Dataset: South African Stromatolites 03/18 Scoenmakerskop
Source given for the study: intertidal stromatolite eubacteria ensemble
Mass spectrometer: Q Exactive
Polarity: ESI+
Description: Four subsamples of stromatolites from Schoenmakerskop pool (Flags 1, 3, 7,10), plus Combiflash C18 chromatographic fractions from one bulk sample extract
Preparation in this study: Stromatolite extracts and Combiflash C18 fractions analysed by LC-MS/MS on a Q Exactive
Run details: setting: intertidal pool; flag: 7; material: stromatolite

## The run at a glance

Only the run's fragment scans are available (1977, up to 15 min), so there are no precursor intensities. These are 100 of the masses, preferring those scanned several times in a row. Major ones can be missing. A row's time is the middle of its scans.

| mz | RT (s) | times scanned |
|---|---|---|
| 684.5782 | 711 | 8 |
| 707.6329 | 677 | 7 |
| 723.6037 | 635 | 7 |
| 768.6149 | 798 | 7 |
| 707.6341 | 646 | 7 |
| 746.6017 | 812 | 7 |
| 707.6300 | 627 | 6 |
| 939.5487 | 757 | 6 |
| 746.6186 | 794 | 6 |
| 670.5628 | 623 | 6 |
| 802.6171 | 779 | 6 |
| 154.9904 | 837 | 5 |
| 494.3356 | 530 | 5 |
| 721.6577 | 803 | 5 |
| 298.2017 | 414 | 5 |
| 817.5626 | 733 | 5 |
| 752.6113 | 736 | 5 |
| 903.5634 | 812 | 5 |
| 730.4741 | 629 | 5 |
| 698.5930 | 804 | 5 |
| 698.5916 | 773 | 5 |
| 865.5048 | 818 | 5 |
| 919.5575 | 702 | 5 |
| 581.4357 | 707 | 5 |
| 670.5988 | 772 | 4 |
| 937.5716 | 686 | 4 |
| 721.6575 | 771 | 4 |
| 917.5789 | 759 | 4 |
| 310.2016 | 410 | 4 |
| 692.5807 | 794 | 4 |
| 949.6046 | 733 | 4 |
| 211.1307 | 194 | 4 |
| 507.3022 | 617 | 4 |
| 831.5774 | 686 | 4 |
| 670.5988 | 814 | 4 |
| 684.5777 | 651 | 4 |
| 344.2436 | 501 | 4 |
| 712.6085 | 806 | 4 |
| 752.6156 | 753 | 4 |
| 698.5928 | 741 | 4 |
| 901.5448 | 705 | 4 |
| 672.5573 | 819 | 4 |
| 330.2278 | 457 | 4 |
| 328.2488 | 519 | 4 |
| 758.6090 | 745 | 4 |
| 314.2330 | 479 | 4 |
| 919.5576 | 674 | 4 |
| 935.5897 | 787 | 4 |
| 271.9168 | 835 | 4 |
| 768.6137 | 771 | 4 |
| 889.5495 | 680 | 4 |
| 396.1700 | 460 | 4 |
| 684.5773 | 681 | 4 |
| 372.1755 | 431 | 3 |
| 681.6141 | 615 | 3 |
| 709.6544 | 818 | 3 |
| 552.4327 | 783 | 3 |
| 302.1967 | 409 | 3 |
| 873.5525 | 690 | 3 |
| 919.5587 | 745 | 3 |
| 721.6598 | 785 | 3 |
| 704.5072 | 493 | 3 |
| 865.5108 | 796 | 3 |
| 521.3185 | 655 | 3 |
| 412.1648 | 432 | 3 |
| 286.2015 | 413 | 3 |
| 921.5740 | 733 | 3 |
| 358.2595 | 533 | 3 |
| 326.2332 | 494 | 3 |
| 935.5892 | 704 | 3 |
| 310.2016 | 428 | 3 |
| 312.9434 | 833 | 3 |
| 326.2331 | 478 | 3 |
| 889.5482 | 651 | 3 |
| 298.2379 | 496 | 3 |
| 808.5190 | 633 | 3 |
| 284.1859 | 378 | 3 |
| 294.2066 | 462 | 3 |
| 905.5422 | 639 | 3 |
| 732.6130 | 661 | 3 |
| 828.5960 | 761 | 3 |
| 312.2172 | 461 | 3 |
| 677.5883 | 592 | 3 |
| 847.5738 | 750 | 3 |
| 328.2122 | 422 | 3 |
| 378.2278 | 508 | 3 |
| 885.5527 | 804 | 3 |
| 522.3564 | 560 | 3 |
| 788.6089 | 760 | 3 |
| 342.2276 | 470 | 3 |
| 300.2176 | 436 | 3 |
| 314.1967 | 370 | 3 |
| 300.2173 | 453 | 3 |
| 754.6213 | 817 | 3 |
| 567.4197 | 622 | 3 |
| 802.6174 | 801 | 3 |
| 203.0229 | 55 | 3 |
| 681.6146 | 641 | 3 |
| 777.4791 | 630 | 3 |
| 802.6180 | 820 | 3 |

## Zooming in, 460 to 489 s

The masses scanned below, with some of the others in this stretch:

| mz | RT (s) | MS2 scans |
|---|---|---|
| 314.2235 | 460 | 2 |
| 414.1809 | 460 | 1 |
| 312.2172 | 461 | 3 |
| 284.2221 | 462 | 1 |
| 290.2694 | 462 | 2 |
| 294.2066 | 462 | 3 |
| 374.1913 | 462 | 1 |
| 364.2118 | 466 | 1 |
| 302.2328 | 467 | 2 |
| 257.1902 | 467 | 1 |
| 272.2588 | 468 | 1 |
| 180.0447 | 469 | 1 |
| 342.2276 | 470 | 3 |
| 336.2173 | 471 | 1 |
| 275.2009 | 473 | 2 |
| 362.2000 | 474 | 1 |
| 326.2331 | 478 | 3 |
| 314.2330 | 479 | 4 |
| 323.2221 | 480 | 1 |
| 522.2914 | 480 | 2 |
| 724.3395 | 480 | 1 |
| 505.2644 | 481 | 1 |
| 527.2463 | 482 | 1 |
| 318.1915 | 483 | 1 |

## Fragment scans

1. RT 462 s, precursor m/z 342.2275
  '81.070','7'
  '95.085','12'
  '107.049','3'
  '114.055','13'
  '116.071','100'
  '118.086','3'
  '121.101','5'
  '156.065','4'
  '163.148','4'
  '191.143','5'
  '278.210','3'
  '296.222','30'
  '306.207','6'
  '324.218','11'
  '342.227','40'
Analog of 3-hydroxylauroyl proline (CCCCCCCCCC(O)CC(=O)N1CCCC1C(=O)O); mass difference +27.9949, +CO. That gives C18H31NO5 ([M+H]+). The scaffold is a hypothesis.
Peak formulas, by exact mass: 81.070 = C6H9+ | 95.085 = C7H11+ | 107.049 = C7H7O+ | 114.055 = C5H8NO2+ | 116.071 = C5H10NO2+ | 121.101 = C9H13+ | 163.148 = C12H19+ | 191.143 = C13H19O+ | 296.222 = C17H30NO3+ (CH2O2 lost) | 324.218 = C18H30NO4+ (H2O lost) | 342.227 = precursor

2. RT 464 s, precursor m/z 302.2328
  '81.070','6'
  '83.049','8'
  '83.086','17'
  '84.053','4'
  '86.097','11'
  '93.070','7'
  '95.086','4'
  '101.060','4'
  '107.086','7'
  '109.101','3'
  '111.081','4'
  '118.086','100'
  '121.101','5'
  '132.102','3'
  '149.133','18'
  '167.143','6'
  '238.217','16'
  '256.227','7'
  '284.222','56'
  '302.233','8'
Level 3: related to the [M+H]+ ion of 3-hydroxyundecanoyl glycine, CCCCCCCCC(O)CC(=O)NCC(=O)O, with +C3H6 (+42.0470 Da). Formula C16H31NO4, [M+H]+. Most simply C3H6 more (longer chain), position undetermined. The link is tentative.
Peak formulas, by exact mass: 81.070 = C6H9+ | 83.086 = C6H11+ | 93.070 = C7H9+ | 95.086 = C7H11+ | 107.086 = C8H11+ | 109.101 = C8H13+ | 111.081 = C7H11O+ | 118.086 = C5H12NO2+ | 121.101 = C9H13+ | 149.133 = C11H17+ | 167.143 = C11H19O+ | 238.217 = C15H28NO+ (CH2O2 + H2O lost) | 284.222 = C16H30NO3+ (H2O lost) | 302.233 = precursor

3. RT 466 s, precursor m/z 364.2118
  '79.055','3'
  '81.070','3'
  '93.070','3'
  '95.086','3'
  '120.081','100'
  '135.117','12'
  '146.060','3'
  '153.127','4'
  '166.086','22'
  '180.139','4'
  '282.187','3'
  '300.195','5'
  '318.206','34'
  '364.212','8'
C20H30NO5+; most likely C20H29NO5 as [M+H]+. No structure assigned. Confidence 0.93. Class: Carboxylic acids and derivatives.
Candidates for C20H29NO5 [M+H]+, with the chance of each: O=C(O)CCCCCCCCCC(=O)NC(Cc1ccccc1)C(=O)O (in silico) (0.16) | not listed (0.84)
Peak formulas, by exact mass: 120.081 = C8H10N+ | 135.117 = C10H15+ | 153.127 = C10H17O+ | 166.086 = C9H12NO2+ | 318.206 = C19H28NO3+ (CH2O2 lost) | 364.212 = precursor

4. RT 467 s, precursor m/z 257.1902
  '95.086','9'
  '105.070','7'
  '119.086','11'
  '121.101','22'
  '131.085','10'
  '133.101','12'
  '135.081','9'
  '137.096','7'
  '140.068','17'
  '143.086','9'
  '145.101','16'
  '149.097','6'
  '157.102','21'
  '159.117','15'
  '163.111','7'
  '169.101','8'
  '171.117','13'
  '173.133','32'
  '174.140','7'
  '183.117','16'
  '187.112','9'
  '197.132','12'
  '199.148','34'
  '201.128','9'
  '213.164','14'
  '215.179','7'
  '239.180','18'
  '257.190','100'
The ion is C18H25O+. Confidence 1.00. Class: Prenol lipids.
Peak formulas, by exact mass: 95.086 = C7H11+ | 105.070 = C8H9+ | 119.086 = C9H11+ | 121.101 = C9H13+ | 131.085 = C10H11+ | 133.101 = C10H13+ | 135.081 = C9H11O+ | 137.096 = C9H13O+ | 143.086 = C11H11+ | 145.101 = C11H13+ | 149.097 = C10H13O+ | 157.102 = C12H13+ | 159.117 = C12H15+ (C6H10O lost) | 163.111 = C11H15O+ (C7H10 lost) | 169.101 = C13H13+ (C5H12O lost) | 171.117 = C13H15+ (C5H10O lost) | 173.133 = C13H17+ (C5H8O lost) | 174.140 = C13H18+• | 183.117 = C14H15+ (C4H10O lost) | 187.112 = C13H15O+ (C5H10 lost) | 197.132 = C15H17+ (C3H8O lost) | 199.148 = C15H19+ (C3H6O lost) | 201.128 = C14H17O+ (C4H8 lost) | 213.164 = C16H21+ (C2H4O lost) | 239.180 = C18H23+ (H2O lost) | 257.190 = precursor

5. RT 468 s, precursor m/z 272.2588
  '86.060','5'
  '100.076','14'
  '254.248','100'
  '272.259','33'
C16H34NO2+; most likely C16H33NO2 as [M+H]+. No structure assigned. Confidence 0.81.
Candidates for C16H33NO2 [M+H]+, with the chance of each: CCCCCCCCCCCCN1CCOC(O)C1 (in silico) (0.11) | not listed (0.89)
Peak formulas, by exact mass: 86.060 = C4H8NO+ | 100.076 = C5H10NO+ | 254.248 = C16H32NO+ (H2O lost) | 272.259 = precursor

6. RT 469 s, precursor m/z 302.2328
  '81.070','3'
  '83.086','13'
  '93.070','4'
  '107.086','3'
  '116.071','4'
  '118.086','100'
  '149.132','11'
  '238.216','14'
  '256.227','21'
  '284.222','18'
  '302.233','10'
C16H32NO4+; most likely C16H31NO4 as [M+H]+. No structure assigned. Confidence 0.98. Class: Carboxylic acids and derivatives.
Candidates for C16H31NO4 [M+H]+, with the chance of each: 3-hydroxyundecanoyl 2-aminopentanoic acid, CCCCCCCCC(O)CC(=O)NC(CCC)C(=O)O (0.18) | CCCCCCCCC(O)CC(=O)NC(C(=O)O)C(C)C (in silico) (0.09) | not listed (0.73)
Peak formulas, by exact mass: 83.086 = C6H11+ | 118.086 = C5H12NO2+ | 149.132 = C11H17+ | 238.216 = C15H28NO+ (CH2O2 + H2O lost) | 256.227 = C15H30NO2+ (CH2O2 lost) | 284.222 = C16H30NO3+ (H2O lost) | 302.233 = precursor

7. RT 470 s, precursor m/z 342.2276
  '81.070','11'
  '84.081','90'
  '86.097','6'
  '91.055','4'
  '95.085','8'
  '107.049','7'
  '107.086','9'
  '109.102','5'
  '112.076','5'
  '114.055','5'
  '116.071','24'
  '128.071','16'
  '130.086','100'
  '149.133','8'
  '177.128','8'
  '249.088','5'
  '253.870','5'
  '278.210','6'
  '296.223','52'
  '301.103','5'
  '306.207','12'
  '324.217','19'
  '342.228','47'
C18H32NO5+; most likely C18H31NO5 as [M+H]+. No structure assigned. Confidence 0.78. Class: Carboxylic acids and derivatives.
Peak formulas, by exact mass: 81.070 = C6H9+ | 84.081 = C5H10N+ | 86.097 = C5H12N+ | 95.085 = C7H11+ | 107.049 = C7H7O+ | 107.086 = C8H11+ | 109.102 = C8H13+ | 112.076 = C6H10NO+ | 114.055 = C5H8NO2+ | 116.071 = C5H10NO2+ | 128.071 = C6H10NO2+ | 130.086 = C6H12NO2+ | 149.133 = C11H17+ | 177.128 = C12H17O+ | 296.223 = C17H30NO3+ (CH2O2 lost) | 306.207 = C18H28NO3+ (2 H2O lost) | 324.217 = C18H30NO4+ (H2O lost) | 342.228 = precursor

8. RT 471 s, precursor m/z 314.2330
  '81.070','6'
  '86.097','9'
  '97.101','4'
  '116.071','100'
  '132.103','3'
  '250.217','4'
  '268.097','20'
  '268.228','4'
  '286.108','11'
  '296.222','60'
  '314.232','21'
The ion is C17H32NO4+. Confidence 1.00. Class: Carboxylic acids and derivatives.
Peak formulas, by exact mass: 81.070 = C6H9+ | 86.097 = C5H12N+ | 97.101 = C7H13+ | 116.071 = C5H10NO2+ | 268.228 = C16H30NO2+ (CH2O2 lost) | 296.222 = C17H30NO3+ (H2O lost) | 314.232 = precursor

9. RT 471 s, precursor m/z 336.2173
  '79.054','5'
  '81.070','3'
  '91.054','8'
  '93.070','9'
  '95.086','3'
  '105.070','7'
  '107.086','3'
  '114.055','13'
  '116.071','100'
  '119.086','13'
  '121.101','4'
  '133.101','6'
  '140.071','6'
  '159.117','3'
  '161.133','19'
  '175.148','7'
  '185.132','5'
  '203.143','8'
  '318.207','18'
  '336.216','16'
C19H30NO4+; most likely C19H29NO4 as [M+H]+. No structure assigned. Confidence 0.81. Class: Carboxylic acids and derivatives.
Peak formulas, by exact mass: 79.054 = C6H7+ | 91.054 = C7H7+ | 93.070 = C7H9+ | 105.070 = C8H9+ | 114.055 = C5H8NO2+ | 116.071 = C5H10NO2+ | 119.086 = C9H11+ | 133.101 = C10H13+ | 140.071 = C7H10NO2+ | 161.133 = C12H17+ | 175.148 = C13H19+ | 185.132 = C14H17+ | 203.143 = C14H19O+ | 318.207 = C19H28NO3+ (H2O lost) | 336.216 = precursor

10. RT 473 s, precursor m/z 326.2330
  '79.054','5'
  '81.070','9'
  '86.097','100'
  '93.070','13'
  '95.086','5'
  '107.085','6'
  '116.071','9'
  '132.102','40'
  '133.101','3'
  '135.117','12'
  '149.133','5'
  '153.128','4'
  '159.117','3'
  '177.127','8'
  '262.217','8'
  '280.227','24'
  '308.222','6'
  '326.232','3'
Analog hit: 3-hydroxylauroyl leucine | CCCCCCCCCC(O)CC(=O)NC(CC(C)C)C(=O)O | [M+H]+ | delta -4.0313 | -H4. Ion C18H32NO4+, neutral C18H31NO4. Probably four fewer hydrogens (two more double bonds or rings); the site is not known. Treat the relationship as a lead only.
Peak formulas, by exact mass: 79.054 = C6H7+ | 81.070 = C6H9+ | 86.097 = C5H12N+ | 93.070 = C7H9+ | 95.086 = C7H11+ | 107.085 = C8H11+ | 132.102 = C6H14NO2+ | 159.117 = C12H15+ | 177.127 = C12H17O+ | 262.217 = C17H28NO+ (CH2O2 + H2O lost) | 280.227 = C17H30NO2+ (CH2O2 lost) | 308.222 = C18H30NO3+ (H2O lost) | 326.232 = precursor

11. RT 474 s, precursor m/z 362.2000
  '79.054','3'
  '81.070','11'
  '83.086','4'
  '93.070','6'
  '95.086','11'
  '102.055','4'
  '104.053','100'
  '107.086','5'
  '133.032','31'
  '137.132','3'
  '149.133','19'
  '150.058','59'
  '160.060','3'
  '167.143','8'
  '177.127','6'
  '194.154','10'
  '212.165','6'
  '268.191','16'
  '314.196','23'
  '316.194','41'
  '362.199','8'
C17H32NO5S+; most likely C17H31NO5S as [M+H]+. No structure assigned. Confidence 0.99. Class: Carboxylic acids and derivatives.
Peak formulas, by exact mass: 81.070 = C6H9+ | 93.070 = C7H9+ | 95.086 = C7H11+ | 102.055 = C4H8NO2+ | 104.053 = C4H10NS+ | 107.086 = C8H11+ | 133.032 = C5H9O2S+ | 149.133 = C11H17+ | 150.058 = C5H12NO2S+ | 167.143 = C11H19O+ | 177.127 = C12H17O+ | 194.154 = C12H20NO+ | 212.165 = C12H22NO2+ | 268.191 = C15H26NO3+ (C2H6O2S lost) | 314.196 = C16H28NO5+ (CH4S lost) | 316.194 = C16H30NO3S+ (CH2O2 lost) | 362.199 = precursor

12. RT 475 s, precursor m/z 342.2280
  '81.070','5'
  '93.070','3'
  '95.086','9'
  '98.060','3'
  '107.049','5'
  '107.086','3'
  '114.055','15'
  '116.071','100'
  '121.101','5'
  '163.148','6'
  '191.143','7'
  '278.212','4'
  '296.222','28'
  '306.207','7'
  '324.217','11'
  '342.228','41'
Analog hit: 3-hydroxylauroyl proline | CCCCCCCCCC(O)CC(=O)N1CCCC1C(=O)O | [M+H]+ | delta +27.9949 | +CO. Likely C18H31NO5, observed as [M+H]+. The link is tentative.
Peak formulas, by exact mass: 81.070 = C6H9+ | 93.070 = C7H9+ | 95.086 = C7H11+ | 98.060 = C5H8NO+ | 107.049 = C7H7O+ | 107.086 = C8H11+ | 114.055 = C5H8NO2+ | 116.071 = C5H10NO2+ | 121.101 = C9H13+ | 163.148 = C12H19+ | 191.143 = C13H19O+ | 278.212 = C17H28NO2+ (CH2O2 + H2O lost) | 296.222 = C17H30NO3+ (CH2O2 lost) | 324.217 = C18H30NO4+ (H2O lost) | 342.228 = precursor

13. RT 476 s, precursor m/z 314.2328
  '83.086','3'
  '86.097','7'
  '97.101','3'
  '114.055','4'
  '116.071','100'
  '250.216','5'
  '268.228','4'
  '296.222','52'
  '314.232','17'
The ion is C17H32NO4+. Confidence 1.00. Class: Carboxylic acids and derivatives.
Peak formulas, by exact mass: 86.097 = C5H12N+ | 114.055 = C5H8NO2+ | 116.071 = C5H10NO2+ | 250.216 = C16H28NO+ (CH2O2 + H2O lost) | 268.228 = C16H30NO2+ (CH2O2 lost) | 296.222 = C17H30NO3+ (H2O lost) | 314.232 = precursor

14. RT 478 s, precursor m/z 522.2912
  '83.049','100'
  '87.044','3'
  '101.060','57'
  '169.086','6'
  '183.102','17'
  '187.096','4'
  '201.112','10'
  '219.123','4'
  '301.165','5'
C24H44NO11+; most likely C24H40O11 as [M+NH4]+. No structure assigned. Confidence 0.99. Class: Carboxylic acids and derivatives.
Peak formulas, by exact mass: 83.049 = C5H7O+ | 101.060 = C5H9O2+ | 169.086 = C9H13O3+ | 183.102 = C10H15O3+ | 187.096 = C9H15O4+ | 201.112 = C10H17O4+ | 301.165 = C15H25O6+

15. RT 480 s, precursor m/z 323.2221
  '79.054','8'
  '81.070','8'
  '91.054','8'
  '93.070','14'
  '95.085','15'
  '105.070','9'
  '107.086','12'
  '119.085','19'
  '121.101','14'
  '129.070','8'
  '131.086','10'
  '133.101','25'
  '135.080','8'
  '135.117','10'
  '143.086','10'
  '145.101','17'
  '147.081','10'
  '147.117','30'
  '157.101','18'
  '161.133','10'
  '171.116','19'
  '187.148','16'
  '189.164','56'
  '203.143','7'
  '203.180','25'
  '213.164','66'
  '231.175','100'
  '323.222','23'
The ion is C19H31O4+. Confidence 1.00.
Peak formulas, by exact mass: 79.054 = C6H7+ | 81.070 = C6H9+ | 91.054 = C7H7+ | 93.070 = C7H9+ | 95.085 = C7H11+ | 105.070 = C8H9+ | 107.086 = C8H11+ | 119.085 = C9H11+ | 121.101 = C9H13+ | 129.070 = C10H9+ | 131.086 = C10H11+ | 133.101 = C10H13+ | 135.080 = C9H11O+ | 135.117 = C10H15+ | 143.086 = C11H11+ | 145.101 = C11H13+ | 147.081 = C10H11O+ | 147.117 = C11H15+ | 157.101 = C12H13+ | 161.133 = C12H17+ | 171.116 = C13H15+ | 187.148 = C14H19+ | 189.164 = C14H21+ | 203.143 = C14H19O+ | 203.180 = C15H23+ | 213.164 = C16H21+ | 231.175 = C16H23O+ (C3H8O3 lost) | 323.222 = precursor

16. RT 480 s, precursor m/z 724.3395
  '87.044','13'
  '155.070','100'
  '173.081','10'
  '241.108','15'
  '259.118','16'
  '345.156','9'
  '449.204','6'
C32H54NO17+; most likely C32H50O17 as [M+NH4]+. No structure assigned. Confidence 0.99. Class: Carboxylic acids and derivatives.
Candidates for C32H50O17 [M+NH4]+, with the chance of each: CC(O)CC(=O)OC(C)CC(=O)OC(C)CC(=O)OC(C)CC(=O)OC(C)CC(=O)OC(C)CC(=O)OC(C)CC(=O)OC(C)CC(=O)O (in silico) (0.24) | not listed (0.76)
Peak formulas, by exact mass: 87.044 = C4H7O2+ | 155.070 = C8H11O3+ | 173.081 = C8H13O4+ | 241.108 = C12H17O5+ | 259.118 = C12H19O6+

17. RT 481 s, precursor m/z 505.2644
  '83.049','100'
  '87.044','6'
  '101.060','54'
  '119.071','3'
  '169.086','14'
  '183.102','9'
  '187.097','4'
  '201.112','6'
Comes out with scan 14, and together they fit one molecule, C24H40O11, as [M+NH4]+ there and [M+H]+ here. The ion is then C24H41O11+.
Peak formulas, by exact mass: 83.049 = C5H7O+ | 87.044 = C4H7O2+ | 101.060 = C5H9O2+ | 169.086 = C9H13O3+ | 183.102 = C10H15O3+ | 201.112 = C10H17O4+

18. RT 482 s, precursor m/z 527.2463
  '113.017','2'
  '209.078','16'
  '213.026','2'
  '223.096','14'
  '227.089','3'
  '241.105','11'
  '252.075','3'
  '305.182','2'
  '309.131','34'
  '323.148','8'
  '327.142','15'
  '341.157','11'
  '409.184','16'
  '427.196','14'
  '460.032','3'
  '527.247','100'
Comes out with scan 14, and together they fit one molecule, C24H40O11, as [M+NH4]+ there and [M+Na]+ here. The ion is then C24H40NaO11+.
Peak formulas, by exact mass: 209.078 = C9H14NaO4+ | 227.089 = C9H16NaO5+ | 241.105 = C10H18NaO5+ | 309.131 = C14H22NaO6+ | 323.148 = C15H24NaO6+ | 327.142 = C14H24NaO7+ | 341.157 = C15H26NaO7+ | 409.184 = C19H30NaO8+ | 527.247 = precursor

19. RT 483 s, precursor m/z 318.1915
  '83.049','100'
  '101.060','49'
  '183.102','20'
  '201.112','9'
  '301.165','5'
The ion is C15H28NO6+. Confidence 1.00.
Peak formulas, by exact mass: 83.049 = C5H7O+ | 101.060 = C5H9O2+ | 183.102 = C10H15O3+ | 201.112 = C10H17O4+ | 301.165 = C15H25O6+ (NH3 lost)

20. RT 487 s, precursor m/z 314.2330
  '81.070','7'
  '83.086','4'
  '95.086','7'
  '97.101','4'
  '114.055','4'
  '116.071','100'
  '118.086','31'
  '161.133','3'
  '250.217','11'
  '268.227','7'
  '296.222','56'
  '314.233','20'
The ion is C17H32NO4+. Confidence 1.00. Class: Carboxylic acids and derivatives.
Peak formulas, by exact mass: 81.070 = C6H9+ | 83.086 = C6H11+ | 95.086 = C7H11+ | 97.101 = C7H13+ | 116.071 = C5H10NO2+ | 118.086 = C5H12NO2+ | 250.217 = C16H28NO+ (CH2O2 + H2O lost) | 268.227 = C16H30NO2+ (CH2O2 lost) | 296.222 = C17H30NO3+ (H2O lost) | 314.233 = precursor

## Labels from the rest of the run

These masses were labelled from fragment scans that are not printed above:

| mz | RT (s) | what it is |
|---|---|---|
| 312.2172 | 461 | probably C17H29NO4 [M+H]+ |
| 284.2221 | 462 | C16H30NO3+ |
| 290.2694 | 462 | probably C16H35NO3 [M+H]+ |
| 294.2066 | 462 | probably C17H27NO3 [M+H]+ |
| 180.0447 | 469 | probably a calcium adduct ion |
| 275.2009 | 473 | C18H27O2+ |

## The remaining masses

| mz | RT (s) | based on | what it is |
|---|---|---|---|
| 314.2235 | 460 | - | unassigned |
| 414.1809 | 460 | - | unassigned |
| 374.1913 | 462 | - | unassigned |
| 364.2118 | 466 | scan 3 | probably C20H29NO5 [M+H]+ |
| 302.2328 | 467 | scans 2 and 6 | probably C16H31NO4 [M+H]+ |
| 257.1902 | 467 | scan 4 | C18H25O+ |
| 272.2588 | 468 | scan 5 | probably C16H33NO2 [M+H]+ |
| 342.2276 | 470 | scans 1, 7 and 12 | probably C18H31NO5 [M+H]+ |
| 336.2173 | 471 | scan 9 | probably C19H29NO4 [M+H]+ |
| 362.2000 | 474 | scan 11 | probably C17H31NO5S [M+H]+ |
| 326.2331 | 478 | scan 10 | probably C18H31NO4 [M+H]+ |
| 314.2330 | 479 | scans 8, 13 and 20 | C17H32NO4+ |
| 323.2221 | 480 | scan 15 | C19H31O4+ |
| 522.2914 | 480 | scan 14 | probably C24H40O11 [M+NH4]+ |
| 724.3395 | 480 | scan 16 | probably C32H50O17 [M+NH4]+ |
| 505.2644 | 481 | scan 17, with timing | probably [M+H]+ of the molecule that gives 522.2914 (C24H40O11) |
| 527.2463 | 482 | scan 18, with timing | probably [M+Na]+ of the molecule that gives 522.2914 (C24H40O11) |
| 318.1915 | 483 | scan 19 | C15H28NO6+ |

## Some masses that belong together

- At 480 s, 3 masses probably come from one molecule, C24H40O11: 522.2914 [M+NH4]+, 505.2644 [M+H]+ and 527.2463 [M+Na]+.